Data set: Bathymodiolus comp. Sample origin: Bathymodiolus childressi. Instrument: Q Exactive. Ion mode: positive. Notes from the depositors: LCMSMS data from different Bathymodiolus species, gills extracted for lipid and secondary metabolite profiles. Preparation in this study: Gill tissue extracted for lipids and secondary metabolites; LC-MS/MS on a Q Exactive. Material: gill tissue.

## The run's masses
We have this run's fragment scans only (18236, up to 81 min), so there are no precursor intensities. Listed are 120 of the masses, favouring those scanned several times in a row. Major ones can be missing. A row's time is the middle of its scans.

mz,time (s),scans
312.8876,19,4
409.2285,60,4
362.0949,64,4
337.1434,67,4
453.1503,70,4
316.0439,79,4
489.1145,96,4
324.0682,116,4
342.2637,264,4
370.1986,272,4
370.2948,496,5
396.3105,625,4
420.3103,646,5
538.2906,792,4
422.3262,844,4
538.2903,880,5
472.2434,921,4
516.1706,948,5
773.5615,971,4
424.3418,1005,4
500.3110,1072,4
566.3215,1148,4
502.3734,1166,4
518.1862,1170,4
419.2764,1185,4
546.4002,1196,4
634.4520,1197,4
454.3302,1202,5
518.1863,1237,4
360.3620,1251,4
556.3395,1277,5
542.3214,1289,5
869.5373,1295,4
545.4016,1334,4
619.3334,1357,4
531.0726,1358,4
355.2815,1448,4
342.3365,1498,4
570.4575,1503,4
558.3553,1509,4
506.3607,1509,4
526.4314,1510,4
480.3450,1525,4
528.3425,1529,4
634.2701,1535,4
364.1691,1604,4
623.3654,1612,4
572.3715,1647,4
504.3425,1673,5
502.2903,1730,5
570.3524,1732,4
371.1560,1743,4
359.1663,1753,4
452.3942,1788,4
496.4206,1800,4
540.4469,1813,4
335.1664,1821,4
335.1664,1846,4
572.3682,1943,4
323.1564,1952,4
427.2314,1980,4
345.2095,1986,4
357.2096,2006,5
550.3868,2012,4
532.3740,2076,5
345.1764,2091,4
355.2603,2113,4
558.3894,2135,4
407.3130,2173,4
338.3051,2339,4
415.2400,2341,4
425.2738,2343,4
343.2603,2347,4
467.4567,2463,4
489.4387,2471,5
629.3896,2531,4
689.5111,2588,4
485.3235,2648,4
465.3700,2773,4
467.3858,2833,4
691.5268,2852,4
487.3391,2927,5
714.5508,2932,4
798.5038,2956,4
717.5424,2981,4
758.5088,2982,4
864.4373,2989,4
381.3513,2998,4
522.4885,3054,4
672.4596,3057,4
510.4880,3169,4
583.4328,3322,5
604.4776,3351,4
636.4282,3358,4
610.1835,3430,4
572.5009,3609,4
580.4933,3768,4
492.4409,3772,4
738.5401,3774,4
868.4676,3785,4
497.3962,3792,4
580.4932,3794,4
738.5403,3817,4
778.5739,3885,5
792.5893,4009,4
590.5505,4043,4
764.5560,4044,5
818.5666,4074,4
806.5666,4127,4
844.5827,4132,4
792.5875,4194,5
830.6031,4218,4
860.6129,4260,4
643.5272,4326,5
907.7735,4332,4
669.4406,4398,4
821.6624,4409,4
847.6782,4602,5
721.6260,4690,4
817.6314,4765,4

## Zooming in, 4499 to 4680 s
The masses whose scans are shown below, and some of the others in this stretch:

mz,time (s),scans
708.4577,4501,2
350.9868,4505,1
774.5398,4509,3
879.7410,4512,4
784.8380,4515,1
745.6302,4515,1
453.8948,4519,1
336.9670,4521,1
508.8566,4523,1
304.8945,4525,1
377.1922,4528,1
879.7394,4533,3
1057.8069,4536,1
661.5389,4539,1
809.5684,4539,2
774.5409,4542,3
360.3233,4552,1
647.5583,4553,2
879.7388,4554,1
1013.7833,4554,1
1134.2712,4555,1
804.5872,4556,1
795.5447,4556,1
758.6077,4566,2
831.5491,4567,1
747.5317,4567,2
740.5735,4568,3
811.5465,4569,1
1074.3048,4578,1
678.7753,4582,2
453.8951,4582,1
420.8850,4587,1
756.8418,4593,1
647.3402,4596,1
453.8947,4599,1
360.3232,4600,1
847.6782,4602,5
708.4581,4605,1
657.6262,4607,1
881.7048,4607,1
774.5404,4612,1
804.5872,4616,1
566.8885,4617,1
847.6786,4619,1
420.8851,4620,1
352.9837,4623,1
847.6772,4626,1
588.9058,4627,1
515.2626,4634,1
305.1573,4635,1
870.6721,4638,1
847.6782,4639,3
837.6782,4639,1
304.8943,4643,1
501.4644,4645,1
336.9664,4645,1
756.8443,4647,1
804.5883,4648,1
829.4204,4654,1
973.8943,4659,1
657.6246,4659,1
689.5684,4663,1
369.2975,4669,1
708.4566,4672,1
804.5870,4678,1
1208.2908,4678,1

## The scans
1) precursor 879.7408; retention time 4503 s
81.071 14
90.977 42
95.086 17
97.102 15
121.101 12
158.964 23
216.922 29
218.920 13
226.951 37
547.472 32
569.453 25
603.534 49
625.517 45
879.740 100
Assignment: C55H100NaO6+; most likely C55H100O6 as [M+Na]+. No structure assigned. Likely class: Glycerolipids.
Annotated peaks:
- 879.740 C55H100NaO6+ precursor
- 625.517 C39H70NaO4+
- 603.534 C37H72NaO4+
- 547.472 C33H64NaO4+
- 121.101 C9H13+
- 97.102 C7H13+
- 95.086 C7H11+
- 81.071 C6H9+

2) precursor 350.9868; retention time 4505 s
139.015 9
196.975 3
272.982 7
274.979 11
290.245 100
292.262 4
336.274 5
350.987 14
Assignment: The ion is C9H18Cl3NaO4P+. What was isolated is the M+2 isotope of that ion.

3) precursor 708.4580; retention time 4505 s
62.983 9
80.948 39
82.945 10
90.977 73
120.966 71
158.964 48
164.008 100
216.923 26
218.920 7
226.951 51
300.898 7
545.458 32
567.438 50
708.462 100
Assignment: C37H68NNaO8P+; most likely C37H68NO8P as [M+Na]+. No structure assigned.

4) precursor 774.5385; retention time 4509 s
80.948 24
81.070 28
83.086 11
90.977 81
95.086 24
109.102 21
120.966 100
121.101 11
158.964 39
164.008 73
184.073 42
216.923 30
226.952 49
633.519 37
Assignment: Best ion formula, uncertain: C43H78NNaO7P+. Some main peaks are unassigned, so the spectrum may be mixed.

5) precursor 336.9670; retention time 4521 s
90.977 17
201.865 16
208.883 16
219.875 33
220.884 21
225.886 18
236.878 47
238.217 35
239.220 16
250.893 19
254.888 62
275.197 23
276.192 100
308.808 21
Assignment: Reads as inorganic or metal-containing ion.

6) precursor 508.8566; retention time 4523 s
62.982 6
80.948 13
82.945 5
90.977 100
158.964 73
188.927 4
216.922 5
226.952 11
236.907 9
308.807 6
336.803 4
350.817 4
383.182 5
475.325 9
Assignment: Reads as inorganic or metal-containing ion.

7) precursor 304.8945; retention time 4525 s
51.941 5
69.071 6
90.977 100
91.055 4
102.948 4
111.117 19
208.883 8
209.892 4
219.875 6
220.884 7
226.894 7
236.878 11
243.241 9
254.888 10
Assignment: Reads as inorganic or metal-containing ion.

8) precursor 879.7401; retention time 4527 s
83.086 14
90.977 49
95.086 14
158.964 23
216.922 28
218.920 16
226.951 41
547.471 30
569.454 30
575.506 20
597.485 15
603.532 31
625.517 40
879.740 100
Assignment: The ion is C55H100NaO6+.

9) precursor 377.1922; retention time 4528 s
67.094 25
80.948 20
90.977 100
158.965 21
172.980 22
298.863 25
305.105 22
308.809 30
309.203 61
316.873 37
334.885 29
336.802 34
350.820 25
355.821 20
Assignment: No annotation.

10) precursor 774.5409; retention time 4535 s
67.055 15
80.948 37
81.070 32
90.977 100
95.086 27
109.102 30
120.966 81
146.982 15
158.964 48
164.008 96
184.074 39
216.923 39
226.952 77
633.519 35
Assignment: Best ion formula, uncertain: C43H78NNaO7P+.

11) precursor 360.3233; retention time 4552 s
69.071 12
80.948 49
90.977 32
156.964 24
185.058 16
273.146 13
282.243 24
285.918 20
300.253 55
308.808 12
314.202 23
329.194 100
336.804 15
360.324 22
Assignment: Small ions: 69.071 C5H9+.

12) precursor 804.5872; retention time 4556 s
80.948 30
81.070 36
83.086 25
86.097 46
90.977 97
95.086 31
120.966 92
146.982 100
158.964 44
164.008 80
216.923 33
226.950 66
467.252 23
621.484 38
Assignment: Best ion formula, uncertain: C45H84NNaO7P+.

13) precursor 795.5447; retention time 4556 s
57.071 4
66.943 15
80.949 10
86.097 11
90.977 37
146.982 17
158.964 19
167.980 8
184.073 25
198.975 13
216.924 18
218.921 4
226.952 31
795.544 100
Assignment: Small ions: 86.097 C5H12N+.

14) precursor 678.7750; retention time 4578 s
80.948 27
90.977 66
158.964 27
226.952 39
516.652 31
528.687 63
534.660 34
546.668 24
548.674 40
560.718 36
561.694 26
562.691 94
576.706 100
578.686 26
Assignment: Reads as inorganic or metal-containing ion.

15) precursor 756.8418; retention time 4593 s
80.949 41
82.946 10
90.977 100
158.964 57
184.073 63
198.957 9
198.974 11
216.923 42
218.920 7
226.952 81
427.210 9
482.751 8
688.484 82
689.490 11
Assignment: Unknown.

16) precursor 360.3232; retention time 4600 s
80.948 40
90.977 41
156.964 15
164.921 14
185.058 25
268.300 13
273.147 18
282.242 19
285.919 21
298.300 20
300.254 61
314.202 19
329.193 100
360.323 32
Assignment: Unassigned.

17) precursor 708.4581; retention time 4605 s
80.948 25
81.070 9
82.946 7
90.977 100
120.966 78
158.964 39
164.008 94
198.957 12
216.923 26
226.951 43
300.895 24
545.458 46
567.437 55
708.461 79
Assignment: The ion is C37H68NNaO8P+.

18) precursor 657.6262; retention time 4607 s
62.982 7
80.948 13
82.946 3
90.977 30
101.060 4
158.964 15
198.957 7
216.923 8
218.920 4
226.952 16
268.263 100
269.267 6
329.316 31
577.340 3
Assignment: Best ion formula, uncertain: C38H81N4O4+.

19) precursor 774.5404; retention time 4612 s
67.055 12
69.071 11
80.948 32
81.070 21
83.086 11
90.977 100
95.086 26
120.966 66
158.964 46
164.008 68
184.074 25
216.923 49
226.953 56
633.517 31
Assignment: Best ion formula, uncertain: C43H78NNaO7P+. Some main peaks are unassigned, so the spectrum may be mixed.

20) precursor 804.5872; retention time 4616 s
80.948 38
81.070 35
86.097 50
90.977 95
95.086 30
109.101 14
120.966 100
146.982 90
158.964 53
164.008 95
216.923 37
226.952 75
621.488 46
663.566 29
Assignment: Best ion formula, uncertain: C45H84NNaO7P+.

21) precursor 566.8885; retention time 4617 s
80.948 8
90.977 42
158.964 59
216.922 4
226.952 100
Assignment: Reads as salt cluster ion.

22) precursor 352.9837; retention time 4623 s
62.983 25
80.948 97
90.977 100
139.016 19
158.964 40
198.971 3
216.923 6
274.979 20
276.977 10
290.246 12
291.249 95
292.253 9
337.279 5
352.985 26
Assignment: Reads as inorganic or metal-containing ion.

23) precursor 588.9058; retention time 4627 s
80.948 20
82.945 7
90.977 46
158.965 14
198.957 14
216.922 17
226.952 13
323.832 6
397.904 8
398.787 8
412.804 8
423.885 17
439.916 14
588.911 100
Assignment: Reads as inorganic or metal-containing ion.

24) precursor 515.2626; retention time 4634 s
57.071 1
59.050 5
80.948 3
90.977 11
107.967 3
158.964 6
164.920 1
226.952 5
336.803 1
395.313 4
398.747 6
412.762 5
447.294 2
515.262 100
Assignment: Small ions: 59.050 C3H7O+, 57.071 C4H9+.

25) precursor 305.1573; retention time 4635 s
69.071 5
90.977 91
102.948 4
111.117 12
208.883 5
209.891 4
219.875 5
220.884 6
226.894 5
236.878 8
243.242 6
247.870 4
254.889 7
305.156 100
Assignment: Small ions: 111.117 C8H15+, 69.071 C5H9+.

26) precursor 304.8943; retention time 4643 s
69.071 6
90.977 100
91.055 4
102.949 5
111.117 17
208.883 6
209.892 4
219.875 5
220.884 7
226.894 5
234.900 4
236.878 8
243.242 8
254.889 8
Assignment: Reads as inorganic or metal-containing ion.

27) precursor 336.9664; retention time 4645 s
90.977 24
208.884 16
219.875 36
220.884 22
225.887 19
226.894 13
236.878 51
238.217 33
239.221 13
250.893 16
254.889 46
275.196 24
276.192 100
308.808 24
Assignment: Reads as inorganic or metal-containing ion.

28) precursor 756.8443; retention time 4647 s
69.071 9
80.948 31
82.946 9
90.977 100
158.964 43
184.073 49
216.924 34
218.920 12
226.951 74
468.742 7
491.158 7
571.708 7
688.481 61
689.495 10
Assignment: Small ions: 69.071 C5H9+.

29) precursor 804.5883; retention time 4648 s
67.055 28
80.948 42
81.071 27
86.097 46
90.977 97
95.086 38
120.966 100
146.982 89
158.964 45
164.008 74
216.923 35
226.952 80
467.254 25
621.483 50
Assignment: Best ion formula, uncertain: C45H84NNaO7P+.

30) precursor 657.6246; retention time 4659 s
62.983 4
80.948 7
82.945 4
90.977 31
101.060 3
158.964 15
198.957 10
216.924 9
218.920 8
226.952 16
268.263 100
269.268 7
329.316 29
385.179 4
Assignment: Best ion formula, uncertain: C38H81N4O4+.

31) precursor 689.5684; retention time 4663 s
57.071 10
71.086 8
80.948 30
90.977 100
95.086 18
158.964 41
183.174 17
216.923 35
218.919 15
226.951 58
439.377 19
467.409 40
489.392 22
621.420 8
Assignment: Small ions: 95.086 C7H11+, 71.086 C5H11+.

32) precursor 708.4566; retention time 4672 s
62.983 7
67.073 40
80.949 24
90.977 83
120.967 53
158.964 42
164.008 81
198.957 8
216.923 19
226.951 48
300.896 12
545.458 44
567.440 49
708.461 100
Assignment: The ion is C37H68NNaO8P+.

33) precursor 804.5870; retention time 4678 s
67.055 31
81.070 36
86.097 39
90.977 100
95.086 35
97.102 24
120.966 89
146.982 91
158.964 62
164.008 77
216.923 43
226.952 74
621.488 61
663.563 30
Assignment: Best ion formula, uncertain: C45H84NNaO7P+.
Annotated peaks:
- 164.008 C2H8NNaO4P+
- 146.982 C2H5NaO4P+
- 97.102 C7H13+
- 95.086 C7H11+
- 86.097 C5H12N+
- 81.070 C6H9+
- 67.055 C5H7+

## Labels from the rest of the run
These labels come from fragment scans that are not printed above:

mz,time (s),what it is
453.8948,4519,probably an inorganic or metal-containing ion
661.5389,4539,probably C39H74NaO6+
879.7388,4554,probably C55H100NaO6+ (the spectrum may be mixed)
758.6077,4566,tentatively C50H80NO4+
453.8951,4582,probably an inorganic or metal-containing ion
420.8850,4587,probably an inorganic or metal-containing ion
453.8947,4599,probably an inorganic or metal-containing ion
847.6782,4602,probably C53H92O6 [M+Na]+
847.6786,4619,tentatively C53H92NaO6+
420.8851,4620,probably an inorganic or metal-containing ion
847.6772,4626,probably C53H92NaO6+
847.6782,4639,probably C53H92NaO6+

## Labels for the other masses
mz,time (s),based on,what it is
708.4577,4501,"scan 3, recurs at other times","probably C37H68NO8P [M+Na]+ (perhaps background, or a peak's tail)"
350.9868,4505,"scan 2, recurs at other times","perhaps an isotope peak of C9H18Cl3NaO4P+ (perhaps background, or a peak's tail)"
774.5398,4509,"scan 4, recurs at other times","tentatively C43H78NNaO7P+ (the spectrum may be mixed) (perhaps background, or a peak's tail)"
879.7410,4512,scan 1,probably C55H100O6 [M+Na]+
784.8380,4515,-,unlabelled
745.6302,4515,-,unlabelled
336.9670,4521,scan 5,probably an inorganic or metal-containing ion
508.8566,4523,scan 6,probably an inorganic or metal-containing ion
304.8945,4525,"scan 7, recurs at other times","probably an inorganic or metal-containing ion (perhaps background, or a peak's tail)"
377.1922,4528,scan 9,unlabelled
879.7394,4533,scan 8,probably C55H100NaO6+
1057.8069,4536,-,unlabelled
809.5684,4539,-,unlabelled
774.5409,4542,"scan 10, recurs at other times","tentatively C43H78NNaO7P+ (perhaps background, or a peak's tail)"
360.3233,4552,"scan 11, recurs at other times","unlabelled (perhaps background, or a peak's tail)"
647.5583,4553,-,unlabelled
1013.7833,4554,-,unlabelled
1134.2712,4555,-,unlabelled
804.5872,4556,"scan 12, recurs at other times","tentatively C45H84NNaO7P+ (perhaps background, or a peak's tail)"
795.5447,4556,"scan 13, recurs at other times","unlabelled (perhaps background, or a peak's tail)"
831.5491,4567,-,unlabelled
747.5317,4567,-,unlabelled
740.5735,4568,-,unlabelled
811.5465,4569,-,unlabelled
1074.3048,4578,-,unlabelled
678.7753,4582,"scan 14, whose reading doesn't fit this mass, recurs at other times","unlabelled (perhaps background, or a peak's tail)"
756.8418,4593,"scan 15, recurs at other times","unlabelled (perhaps background, or a peak's tail)"
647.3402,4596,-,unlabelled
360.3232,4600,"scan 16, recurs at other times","unlabelled (perhaps background, or a peak's tail)"
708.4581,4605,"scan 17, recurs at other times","probably C37H68NNaO8P+ (perhaps background, or a peak's tail)"
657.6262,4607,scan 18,tentatively C38H81N4O4+
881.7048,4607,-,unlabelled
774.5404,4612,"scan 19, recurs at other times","tentatively C43H78NNaO7P+ (the spectrum may be mixed) (perhaps background, or a peak's tail)"
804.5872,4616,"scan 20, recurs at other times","tentatively C45H84NNaO7P+ (perhaps background, or a peak's tail)"
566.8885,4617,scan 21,probably a salt cluster ion
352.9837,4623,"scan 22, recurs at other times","probably an inorganic or metal-containing ion (perhaps background, or a peak's tail)"
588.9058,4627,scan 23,probably an inorganic or metal-containing ion
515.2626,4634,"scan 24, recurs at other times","unlabelled (perhaps background, or a peak's tail)"
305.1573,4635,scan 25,unlabelled
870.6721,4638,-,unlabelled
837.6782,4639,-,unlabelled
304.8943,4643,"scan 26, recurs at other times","probably an inorganic or metal-containing ion (perhaps background, or a peak's tail)"
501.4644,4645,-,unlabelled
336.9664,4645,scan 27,probably an inorganic or metal-containing ion
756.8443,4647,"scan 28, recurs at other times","unlabelled (perhaps background, or a peak's tail)"
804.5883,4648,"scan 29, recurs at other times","tentatively C45H84NNaO7P+ (perhaps background, or a peak's tail)"
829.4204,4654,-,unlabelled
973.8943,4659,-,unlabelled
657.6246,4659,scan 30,tentatively C38H81N4O4+
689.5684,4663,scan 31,unlabelled
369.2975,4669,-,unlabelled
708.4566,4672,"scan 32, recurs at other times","probably C37H68NNaO8P+ (perhaps background, or a peak's tail)"
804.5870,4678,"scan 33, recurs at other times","tentatively C45H84NNaO7P+ (perhaps background, or a peak's tail)"
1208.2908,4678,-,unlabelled